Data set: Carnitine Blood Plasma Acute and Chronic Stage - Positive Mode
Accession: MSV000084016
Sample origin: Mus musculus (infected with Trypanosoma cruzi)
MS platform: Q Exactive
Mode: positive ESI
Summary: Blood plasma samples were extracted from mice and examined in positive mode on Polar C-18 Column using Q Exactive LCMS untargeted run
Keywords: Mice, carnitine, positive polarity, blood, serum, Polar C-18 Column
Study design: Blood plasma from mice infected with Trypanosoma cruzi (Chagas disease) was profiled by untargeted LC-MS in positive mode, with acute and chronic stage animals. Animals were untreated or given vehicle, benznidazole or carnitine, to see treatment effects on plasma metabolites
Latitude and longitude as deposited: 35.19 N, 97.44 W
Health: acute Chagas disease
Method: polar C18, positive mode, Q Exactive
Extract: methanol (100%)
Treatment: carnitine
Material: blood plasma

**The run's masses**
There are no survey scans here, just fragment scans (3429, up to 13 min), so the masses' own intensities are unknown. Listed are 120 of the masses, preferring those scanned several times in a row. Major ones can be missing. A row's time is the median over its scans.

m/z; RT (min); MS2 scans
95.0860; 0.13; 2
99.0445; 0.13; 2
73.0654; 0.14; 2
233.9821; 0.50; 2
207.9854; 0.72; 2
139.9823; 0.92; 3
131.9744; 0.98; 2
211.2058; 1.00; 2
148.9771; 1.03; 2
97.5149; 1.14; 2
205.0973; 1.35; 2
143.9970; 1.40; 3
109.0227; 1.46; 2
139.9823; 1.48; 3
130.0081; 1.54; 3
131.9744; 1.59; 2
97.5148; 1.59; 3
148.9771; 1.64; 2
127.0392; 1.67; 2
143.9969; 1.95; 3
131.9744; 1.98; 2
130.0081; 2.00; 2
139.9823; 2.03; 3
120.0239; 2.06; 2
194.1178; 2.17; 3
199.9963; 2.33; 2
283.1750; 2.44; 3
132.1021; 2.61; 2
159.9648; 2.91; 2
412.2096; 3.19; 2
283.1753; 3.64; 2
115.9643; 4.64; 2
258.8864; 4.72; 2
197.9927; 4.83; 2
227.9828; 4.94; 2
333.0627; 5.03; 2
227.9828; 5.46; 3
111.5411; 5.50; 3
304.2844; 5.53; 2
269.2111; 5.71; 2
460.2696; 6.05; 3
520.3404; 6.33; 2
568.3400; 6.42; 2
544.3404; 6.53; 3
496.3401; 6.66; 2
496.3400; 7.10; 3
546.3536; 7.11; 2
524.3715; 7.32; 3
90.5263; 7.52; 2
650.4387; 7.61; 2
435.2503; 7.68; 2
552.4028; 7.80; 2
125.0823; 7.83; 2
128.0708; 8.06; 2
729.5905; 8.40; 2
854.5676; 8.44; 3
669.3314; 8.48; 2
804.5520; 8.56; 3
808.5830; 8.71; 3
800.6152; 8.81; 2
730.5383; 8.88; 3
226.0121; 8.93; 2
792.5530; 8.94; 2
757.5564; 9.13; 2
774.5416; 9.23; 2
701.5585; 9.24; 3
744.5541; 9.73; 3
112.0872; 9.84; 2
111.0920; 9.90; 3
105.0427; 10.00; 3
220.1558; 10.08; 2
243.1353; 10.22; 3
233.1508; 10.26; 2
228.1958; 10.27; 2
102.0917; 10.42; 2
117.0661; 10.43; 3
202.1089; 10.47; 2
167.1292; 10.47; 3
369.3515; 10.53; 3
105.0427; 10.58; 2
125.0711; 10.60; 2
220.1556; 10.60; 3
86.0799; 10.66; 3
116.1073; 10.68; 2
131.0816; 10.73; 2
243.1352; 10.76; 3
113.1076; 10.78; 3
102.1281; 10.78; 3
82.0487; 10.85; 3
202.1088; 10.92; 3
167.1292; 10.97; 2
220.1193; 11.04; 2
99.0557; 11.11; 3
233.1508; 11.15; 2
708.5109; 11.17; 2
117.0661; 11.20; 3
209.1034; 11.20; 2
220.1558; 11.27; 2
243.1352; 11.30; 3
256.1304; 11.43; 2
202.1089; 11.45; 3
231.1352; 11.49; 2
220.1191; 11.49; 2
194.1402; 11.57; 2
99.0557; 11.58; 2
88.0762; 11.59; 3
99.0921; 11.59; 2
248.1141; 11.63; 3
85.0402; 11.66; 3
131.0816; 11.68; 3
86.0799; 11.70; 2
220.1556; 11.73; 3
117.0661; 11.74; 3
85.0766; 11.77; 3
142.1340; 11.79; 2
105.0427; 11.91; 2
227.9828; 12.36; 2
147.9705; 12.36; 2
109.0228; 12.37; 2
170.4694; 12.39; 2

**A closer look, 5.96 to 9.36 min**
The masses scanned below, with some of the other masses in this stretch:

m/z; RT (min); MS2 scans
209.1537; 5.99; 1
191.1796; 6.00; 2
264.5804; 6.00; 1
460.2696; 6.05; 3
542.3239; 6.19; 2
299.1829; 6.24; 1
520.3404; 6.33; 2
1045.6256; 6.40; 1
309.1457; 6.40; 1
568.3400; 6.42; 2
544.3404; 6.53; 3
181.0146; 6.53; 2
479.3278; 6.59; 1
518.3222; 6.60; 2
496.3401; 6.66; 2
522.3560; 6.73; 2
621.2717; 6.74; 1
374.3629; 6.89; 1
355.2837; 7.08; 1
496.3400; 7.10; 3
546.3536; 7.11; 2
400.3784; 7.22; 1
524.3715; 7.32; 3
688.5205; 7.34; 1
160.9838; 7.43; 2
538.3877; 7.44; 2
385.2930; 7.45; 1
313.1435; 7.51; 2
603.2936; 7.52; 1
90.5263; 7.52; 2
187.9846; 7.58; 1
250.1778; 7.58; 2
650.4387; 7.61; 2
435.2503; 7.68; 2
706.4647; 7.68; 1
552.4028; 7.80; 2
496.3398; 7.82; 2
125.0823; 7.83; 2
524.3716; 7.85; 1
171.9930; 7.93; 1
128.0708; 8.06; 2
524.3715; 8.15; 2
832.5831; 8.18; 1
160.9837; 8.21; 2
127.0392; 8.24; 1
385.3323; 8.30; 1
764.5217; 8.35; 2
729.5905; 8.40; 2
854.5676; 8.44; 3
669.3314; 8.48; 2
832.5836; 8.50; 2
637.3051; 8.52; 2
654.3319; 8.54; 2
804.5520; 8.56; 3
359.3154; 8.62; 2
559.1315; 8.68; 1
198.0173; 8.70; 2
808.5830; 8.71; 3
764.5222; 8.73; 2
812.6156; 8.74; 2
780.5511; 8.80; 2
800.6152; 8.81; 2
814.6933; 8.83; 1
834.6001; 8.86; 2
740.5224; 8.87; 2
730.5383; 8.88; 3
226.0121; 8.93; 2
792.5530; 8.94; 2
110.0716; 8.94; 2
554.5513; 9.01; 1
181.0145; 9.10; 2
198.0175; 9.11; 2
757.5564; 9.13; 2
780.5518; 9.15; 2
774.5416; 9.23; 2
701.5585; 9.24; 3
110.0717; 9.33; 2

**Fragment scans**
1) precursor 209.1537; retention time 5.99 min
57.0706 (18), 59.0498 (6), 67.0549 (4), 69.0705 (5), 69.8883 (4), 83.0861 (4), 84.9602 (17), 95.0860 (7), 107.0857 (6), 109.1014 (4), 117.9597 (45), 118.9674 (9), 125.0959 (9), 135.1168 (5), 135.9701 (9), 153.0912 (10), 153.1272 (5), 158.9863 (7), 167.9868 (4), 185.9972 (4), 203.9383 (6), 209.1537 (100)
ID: Best ion formula, uncertain: C13H21O2+. This scan alone may not settle the call.

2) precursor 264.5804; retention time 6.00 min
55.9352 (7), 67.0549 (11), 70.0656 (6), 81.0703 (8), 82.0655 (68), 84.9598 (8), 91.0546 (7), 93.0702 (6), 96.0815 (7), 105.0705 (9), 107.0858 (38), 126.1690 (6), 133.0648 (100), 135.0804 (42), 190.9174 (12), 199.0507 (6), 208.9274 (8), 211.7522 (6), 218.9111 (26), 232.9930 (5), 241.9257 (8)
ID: Unknown.

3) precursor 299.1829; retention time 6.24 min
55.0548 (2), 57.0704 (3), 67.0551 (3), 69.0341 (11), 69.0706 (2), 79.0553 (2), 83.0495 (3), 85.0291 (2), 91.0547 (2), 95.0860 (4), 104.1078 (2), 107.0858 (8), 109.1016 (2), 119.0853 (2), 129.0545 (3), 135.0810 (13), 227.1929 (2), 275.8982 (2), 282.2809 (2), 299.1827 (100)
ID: Ion C14H28NaO5+, likely [M+Na]+ of C14H28O5; structure open. This ion alone may not settle the call.
Peaks:
- 55.0548: C4H7+
- 57.0704: C4H9+
- 67.0551: C5H7+
- 69.0341: C4H5O+
- 69.0706: C5H9+
- 79.0553: C6H7+
- 83.0495: C5H7O+
- 85.0291: C4H5O2+
- 91.0547: C7H7+
- 95.0860: C7H11+
- 107.0858: C8H11+
- 109.1016: C8H13+
- 119.0853: C9H11+
- 129.0545: C6H9O3+
- 135.0810: C9H11O+
- 299.1827: C14H28NaO5+ precursor

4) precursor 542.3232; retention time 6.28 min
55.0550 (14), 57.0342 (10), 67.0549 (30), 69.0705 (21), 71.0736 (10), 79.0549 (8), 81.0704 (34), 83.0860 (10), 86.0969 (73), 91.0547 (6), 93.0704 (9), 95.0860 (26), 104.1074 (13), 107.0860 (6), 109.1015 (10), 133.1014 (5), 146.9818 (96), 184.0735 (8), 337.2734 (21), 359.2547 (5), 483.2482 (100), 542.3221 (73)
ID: Probably LPC 18:2, C26H50NO7P, as [M+Na]+.
Peaks:
- 55.0550: C4H7+
- 57.0342: C3H5O+
- 67.0549: C5H7+
- 69.0705: C5H9+
- 79.0549: C6H7+
- 81.0704: C6H9+
- 83.0860: C6H11+
- 86.0969: C5H12N+
- 91.0547: C7H7+
- 93.0704: C7H9+
- 95.0860: C7H11+
- 104.1074: C5H14NO+
- 107.0860: C8H11+
- 109.1015: C8H13+
- 133.1014: C10H13+
- 146.9818: C2H5NaO4P+
- 483.2482: C23H41NaO7P+ (C3H9N lost)
- 542.3221: C26H50NNaO7P+ precursor

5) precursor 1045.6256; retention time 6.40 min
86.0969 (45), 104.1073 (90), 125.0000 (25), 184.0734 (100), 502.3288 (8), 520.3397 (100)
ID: Small ions: 104.1073 C5H14NO+, 86.0969 C5H12N+.

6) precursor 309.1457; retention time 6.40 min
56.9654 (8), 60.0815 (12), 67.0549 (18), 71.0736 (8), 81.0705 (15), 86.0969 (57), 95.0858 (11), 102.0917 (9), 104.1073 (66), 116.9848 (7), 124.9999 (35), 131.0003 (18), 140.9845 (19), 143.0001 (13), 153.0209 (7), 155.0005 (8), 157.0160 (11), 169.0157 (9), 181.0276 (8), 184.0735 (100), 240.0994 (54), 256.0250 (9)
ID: Small ions: 104.1073 C5H14NO+, 102.0917 C5H12NO+, 95.0858 C7H11+, 86.0969 C5H12N+, 81.0705 C6H9+, 67.0549 C5H7+, 60.0815 C3H10N+.

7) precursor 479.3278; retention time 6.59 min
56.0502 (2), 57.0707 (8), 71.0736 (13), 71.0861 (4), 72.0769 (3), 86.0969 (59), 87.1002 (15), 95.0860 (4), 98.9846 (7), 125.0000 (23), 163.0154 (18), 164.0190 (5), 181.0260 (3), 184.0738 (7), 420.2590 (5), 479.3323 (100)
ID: Small ions: 95.0860 C7H11+, 86.0969 C5H12N+, 71.0861 C5H11+, 57.0707 C4H9+.

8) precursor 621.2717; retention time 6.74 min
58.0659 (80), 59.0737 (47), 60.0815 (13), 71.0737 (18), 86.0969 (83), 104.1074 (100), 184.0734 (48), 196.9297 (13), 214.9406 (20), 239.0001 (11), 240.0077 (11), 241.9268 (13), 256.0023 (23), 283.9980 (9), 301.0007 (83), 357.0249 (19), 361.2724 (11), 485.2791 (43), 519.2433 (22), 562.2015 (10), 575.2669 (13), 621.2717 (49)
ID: Neutral losses: CH2O2 to 575.2669. Small ions: 104.1074 C5H14NO+, 86.0969 C5H12N+, 60.0815 C3H10N+, 58.0659 C3H8N+.

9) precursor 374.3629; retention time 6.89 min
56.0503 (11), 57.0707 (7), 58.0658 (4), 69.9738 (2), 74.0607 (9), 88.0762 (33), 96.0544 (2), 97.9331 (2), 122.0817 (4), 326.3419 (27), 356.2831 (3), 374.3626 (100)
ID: Tentatively N,N-bis(2-hydroxyethyl)octadecan-1-amine oxide, CCCCCCCCCCCCCCCCCC[N+]([O-])(CCO)CCO or a related isomer (C22H47NO3, [M+H]+).
Peaks:
- 56.0503: C3H6N+
- 57.0707: C4H9+
- 58.0658: C3H8N+
- 74.0607: C3H8NO+
- 88.0762: C4H10NO+
- 122.0817: C4H12NO3+
- 326.3419: C21H44NO+ (CH4O2 lost)
- 374.3626: C22H48NO3+ precursor

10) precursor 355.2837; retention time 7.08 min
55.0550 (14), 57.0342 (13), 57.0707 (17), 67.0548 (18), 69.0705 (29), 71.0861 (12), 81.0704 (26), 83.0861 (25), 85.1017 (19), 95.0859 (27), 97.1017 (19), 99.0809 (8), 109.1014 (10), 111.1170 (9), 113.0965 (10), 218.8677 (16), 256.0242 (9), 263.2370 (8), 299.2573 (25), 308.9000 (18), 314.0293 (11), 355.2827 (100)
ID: Small ions: 113.0965 C7H13O+, 111.1170 C8H15+, 109.1014 C8H13+, 99.0809 C6H11O+, 97.1017 C7H13+, 95.0859 C7H11+, 85.1017 C6H13+, 83.0861 C6H11+, 81.0704 C6H9+, 71.0861 C5H11+, 69.0705 C5H9+, 67.0548 C5H7+, 57.0707 C4H9+, 57.0342 C3H5O+, 55.0550 C4H7+.

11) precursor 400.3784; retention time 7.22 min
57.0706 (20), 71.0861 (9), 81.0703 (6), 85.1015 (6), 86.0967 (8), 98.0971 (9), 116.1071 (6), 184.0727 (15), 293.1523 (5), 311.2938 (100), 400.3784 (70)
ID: Ion C24H50NO3+, likely [M]+ of C24H50NO3; structure open.

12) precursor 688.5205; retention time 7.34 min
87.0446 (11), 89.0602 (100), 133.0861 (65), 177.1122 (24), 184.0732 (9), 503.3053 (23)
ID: Ion C34H74NO12+, likely [M+NH4]+ of C34H70O12; structure open. Likely class: Organooxygen compounds.
Peaks:
- 87.0446: C4H7O2+
- 89.0602: C4H9O2+
- 133.0861: C6H13O3+
- 177.1122: C8H17O4+
- 503.3053: C22H47O12+ (C12H27N lost)
Possible structures for C34H70O12 [M+NH4]+ (probability):
- CCCCCCCCCCCCOCCOCCOCCOCCOCCOCCOCCOCCOCCOCCOCCO 0.36
- CCCCCCCCCCC(C)OCCOCCOCCOCCOCCOCCOCCOCCOCCOCCOCCO (in silico) 0.04
- something else 0.60

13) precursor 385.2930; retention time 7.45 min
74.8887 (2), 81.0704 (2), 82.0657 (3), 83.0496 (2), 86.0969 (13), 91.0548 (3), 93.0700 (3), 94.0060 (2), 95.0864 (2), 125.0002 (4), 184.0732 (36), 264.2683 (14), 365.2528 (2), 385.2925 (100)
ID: Small ions: 95.0864 C7H11+, 93.0700 C7H9+, 91.0548 C7H7+, 86.0969 C5H12N+, 83.0496 C5H7O+, 82.0657 C5H8N+, 81.0704 C6H9+.

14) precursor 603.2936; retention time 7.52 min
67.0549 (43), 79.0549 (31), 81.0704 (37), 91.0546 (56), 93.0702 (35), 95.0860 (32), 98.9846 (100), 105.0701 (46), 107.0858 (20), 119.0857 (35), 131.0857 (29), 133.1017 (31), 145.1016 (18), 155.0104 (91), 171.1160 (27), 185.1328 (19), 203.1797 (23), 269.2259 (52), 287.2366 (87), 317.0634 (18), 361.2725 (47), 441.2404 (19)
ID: Best ion formula, uncertain: C29H48O11P+.
Peaks:
- 67.0549: C5H7+
- 79.0549: C6H7+
- 81.0704: C6H9+
- 91.0546: C7H7+
- 93.0702: C7H9+
- 95.0860: C7H11+
- 98.9846: H4O4P+
- 105.0701: C8H9+
- 107.0858: C8H11+
- 119.0857: C9H11+
- 131.0857: C10H11+
- 133.1017: C10H13+
- 145.1016: C11H13+
- 155.0104: C3H8O5P+
- 185.1328: C14H17+
- 203.1797: C15H23+
- 269.2259: C20H29+
- 287.2366: C20H31O+
- 317.0634: C9H18O10P+
- 441.2404: C23H38O6P+ (C6H10O5 lost)

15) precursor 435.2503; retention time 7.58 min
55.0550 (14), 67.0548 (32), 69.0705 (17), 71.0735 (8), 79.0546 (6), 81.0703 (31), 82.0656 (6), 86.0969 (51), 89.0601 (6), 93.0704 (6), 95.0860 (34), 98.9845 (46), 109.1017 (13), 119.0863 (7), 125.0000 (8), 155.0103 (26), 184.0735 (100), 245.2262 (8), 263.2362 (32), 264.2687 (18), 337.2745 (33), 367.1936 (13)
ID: Neutral losses: H3PO4 to 337.2745. Small ions: 119.0863 C9H11+, 109.1017 C8H13+, 95.0860 C7H11+, 93.0704 C7H9+, 89.0601 C4H9O2+, 86.0969 C5H12N+, 82.0656 C5H8N+, 81.0703 C6H9+, 79.0546 C6H7+, 69.0705 C5H9+, 67.0548 C5H7+, 55.0550 C4H7+.

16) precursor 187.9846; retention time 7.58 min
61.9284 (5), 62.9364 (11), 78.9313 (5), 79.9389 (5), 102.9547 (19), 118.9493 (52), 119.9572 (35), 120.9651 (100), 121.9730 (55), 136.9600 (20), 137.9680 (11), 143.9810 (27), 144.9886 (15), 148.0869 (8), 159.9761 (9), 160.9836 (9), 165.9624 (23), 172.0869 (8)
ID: Likely inorganic or metal-containing ion.

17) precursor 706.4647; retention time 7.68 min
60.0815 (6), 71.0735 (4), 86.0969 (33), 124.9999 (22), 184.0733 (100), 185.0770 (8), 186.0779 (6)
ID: Composition C36H69NO10P+; not identified further. Likely class: Glycerophospholipids.
Peaks:
- 60.0815: C3H10N+
- 86.0969: C5H12N+
- 124.9999: C2H6O4P+
- 184.0733: C5H15NO4P+

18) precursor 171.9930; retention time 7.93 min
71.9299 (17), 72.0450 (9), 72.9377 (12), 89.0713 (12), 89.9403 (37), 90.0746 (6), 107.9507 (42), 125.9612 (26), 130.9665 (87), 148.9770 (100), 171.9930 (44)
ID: Likely inorganic or metal-containing ion.

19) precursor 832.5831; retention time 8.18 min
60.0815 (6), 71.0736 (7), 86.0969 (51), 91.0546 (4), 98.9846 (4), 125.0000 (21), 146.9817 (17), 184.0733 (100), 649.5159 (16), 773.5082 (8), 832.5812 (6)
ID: Best ion formula, uncertain: C46H84NNaO8P+. Likely class: Glycerophospholipids.
Peaks:
- 60.0815: C3H10N+
- 86.0969: C5H12N+
- 91.0546: C7H7+
- 146.9817: C2H5NaO4P+
- 773.5082: C43H75NaO8P+ (C3H9N lost)
- 832.5812: C46H84NNaO8P+ precursor

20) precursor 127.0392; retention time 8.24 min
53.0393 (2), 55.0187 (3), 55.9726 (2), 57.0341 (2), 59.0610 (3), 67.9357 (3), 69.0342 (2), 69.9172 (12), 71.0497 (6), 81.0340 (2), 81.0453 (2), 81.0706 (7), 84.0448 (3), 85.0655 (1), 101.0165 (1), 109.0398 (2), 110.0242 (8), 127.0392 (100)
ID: Composition C6H7O3+; not identified further.

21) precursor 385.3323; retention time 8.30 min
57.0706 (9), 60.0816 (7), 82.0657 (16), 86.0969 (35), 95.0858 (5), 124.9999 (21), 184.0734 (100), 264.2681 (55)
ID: Small ions: 95.0858 C7H11+, 86.0969 C5H12N+, 82.0657 C5H8N+, 60.0816 C3H10N+, 57.0706 C4H9+.

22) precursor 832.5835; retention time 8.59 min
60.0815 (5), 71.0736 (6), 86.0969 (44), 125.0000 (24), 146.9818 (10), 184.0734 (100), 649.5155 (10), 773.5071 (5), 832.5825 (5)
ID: Best ion formula, uncertain: C46H84NNaO8P+.
Peaks:
- 60.0815: C3H10N+
- 86.0969: C5H12N+
- 146.9818: C2H5NaO4P+
- 832.5825: C46H84NNaO8P+ precursor

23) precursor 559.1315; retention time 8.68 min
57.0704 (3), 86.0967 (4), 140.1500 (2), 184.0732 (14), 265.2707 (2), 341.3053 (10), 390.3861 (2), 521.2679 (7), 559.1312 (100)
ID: Small ions: 86.0967 C5H12N+, 57.0704 C4H9+.

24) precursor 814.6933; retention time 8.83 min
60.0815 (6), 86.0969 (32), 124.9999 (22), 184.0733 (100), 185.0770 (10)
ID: Small ions: 86.0969 C5H12N+, 60.0815 C3H10N+.

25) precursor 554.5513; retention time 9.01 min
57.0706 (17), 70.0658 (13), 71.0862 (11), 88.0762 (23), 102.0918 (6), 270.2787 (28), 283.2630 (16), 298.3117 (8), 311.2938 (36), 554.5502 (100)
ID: Composition C35H72NO3+; not identified further.
Peaks:
- 57.0706: C4H9+
- 71.0862: C5H11+
- 270.2787: C17H36NO+
- 283.2630: C18H35O2+
- 298.3117: C19H40NO+
- 554.5502: C35H72NO3+ precursor

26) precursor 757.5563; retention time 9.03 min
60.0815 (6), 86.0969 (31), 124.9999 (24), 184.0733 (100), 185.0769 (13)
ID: [M+H]+ of PC 34:3, C42H78NO8P. The selected precursor is its M+1 isotope peak.

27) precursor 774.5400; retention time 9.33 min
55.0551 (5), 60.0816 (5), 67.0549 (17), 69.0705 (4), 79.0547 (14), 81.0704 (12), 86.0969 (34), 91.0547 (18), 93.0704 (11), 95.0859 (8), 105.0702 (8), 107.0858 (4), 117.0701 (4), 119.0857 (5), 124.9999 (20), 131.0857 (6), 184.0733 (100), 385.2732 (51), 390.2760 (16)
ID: Best ion formula, uncertain: C45H77NO7P+. This scan alone may not settle the call.
Peaks:
- 55.0551: C4H7+
- 60.0816: C3H10N+
- 67.0549: C5H7+
- 69.0705: C5H9+
- 79.0547: C6H7+
- 81.0704: C6H9+
- 86.0969: C5H12N+
- 91.0547: C7H7+
- 93.0704: C7H9+
- 95.0859: C7H11+
- 105.0702: C8H9+
- 107.0858: C8H11+
- 117.0701: C9H9+
- 119.0857: C9H11+
- 124.9999: C2H6O4P+
- 131.0857: C10H11+
- 184.0733: C5H15NO4P+
- 390.2760: C24H38O4+•

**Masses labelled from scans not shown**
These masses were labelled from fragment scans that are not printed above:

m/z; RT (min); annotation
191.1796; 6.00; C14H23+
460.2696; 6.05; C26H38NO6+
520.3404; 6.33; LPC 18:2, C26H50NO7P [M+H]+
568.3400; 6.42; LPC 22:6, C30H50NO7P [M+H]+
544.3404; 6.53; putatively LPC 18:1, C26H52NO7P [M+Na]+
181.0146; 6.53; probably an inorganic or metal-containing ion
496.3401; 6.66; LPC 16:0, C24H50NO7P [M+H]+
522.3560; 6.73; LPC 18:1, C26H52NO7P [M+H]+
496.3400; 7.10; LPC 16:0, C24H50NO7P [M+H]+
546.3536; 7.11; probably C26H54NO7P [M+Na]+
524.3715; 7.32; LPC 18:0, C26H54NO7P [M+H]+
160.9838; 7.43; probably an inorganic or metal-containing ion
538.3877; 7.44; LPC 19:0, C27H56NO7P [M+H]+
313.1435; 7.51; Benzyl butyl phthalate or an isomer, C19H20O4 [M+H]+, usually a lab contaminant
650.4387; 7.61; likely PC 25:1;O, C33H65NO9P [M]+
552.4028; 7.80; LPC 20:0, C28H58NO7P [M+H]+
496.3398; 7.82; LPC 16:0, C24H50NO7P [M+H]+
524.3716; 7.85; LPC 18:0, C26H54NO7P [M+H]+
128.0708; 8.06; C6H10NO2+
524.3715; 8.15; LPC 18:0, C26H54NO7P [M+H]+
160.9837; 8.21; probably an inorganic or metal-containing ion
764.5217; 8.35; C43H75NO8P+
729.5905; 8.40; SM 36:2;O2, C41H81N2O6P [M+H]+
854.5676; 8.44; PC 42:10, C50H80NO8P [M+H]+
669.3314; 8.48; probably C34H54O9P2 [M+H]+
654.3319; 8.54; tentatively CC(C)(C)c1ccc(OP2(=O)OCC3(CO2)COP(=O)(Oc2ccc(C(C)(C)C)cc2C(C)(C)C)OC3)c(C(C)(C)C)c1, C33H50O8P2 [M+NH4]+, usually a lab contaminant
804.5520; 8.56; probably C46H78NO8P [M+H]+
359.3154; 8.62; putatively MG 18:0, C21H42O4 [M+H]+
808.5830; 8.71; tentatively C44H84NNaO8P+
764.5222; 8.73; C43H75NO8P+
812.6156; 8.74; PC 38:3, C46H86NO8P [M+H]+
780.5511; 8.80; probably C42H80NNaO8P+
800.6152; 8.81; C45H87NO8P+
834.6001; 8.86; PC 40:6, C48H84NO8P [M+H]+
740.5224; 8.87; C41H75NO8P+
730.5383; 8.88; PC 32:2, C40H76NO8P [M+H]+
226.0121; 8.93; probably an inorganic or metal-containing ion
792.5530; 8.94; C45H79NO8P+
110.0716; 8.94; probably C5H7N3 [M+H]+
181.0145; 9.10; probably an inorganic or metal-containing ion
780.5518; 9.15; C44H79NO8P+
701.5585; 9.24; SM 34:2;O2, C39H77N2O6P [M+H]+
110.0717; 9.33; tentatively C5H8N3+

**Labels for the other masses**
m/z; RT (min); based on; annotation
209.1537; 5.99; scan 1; tentatively C13H21O2+
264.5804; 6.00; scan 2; unlabelled
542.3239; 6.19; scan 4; likely LPC 18:2, C26H50NO7P [M+Na]+
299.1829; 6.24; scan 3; probably C14H28O5 [M+Na]+
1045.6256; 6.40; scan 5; unlabelled
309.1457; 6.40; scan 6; unlabelled
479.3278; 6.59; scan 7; unlabelled
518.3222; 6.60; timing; probably [M+Na]+ of the molecule that gives 496.3401 (LPC 16:0)
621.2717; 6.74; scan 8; unlabelled
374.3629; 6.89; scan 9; tentatively N,N-bis(2-hydroxyethyl)octadecan-1-amine oxide or an isomer, C22H47NO3 [M+H]+, usually a lab contaminant
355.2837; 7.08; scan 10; unlabelled
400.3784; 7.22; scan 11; probably C24H50NO3 [M]+
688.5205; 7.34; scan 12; probably C34H70O12 [M+NH4]+
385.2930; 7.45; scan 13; unlabelled
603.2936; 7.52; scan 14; tentatively C29H48O11P+
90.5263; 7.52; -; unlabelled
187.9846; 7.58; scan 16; probably an inorganic or metal-containing ion
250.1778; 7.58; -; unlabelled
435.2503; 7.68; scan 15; unlabelled
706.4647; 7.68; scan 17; C36H69NO10P+
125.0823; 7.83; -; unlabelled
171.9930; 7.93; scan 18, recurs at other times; probably an inorganic or metal-containing ion (perhaps background, or a peak's tail)
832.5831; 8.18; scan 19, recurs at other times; tentatively C46H84NNaO8P+ (perhaps background, or a peak's tail)
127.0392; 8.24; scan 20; probably C6H7O3+
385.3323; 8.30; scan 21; unlabelled
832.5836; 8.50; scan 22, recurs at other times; tentatively C46H84NNaO8P+ (perhaps background, or a peak's tail)
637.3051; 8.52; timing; probably [M+H]+ of the molecule that gives 654.3319 (C33H50O8P2), usually a lab contaminant
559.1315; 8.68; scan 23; unlabelled
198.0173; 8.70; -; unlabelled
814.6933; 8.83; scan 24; unlabelled
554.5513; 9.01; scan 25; C35H72NO3+
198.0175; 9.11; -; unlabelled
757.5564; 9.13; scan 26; perhaps an isotope peak of C42H79NO8P+
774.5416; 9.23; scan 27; tentatively C45H77NO7P+

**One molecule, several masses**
- At 6.66 min, 2 masses probably come from one molecule, LPC 16:0 (C24H50NO7P): 496.3401 [M+H]+ and 518.3222 [M+Na]+.
- At 8.54 min, 2 masses probably come from one molecule, tentatively CC(C)(C)c1ccc(OP2(=O)OCC3(CO2)COP(=O)(Oc2ccc(C(C)(C)C)cc2C(C)(C)C)OC3)c(C(C)(C)C)c1 (C33H50O8P2), usually a lab contaminant: 654.3319 [M+NH4]+ and 637.3051 [M+H]+.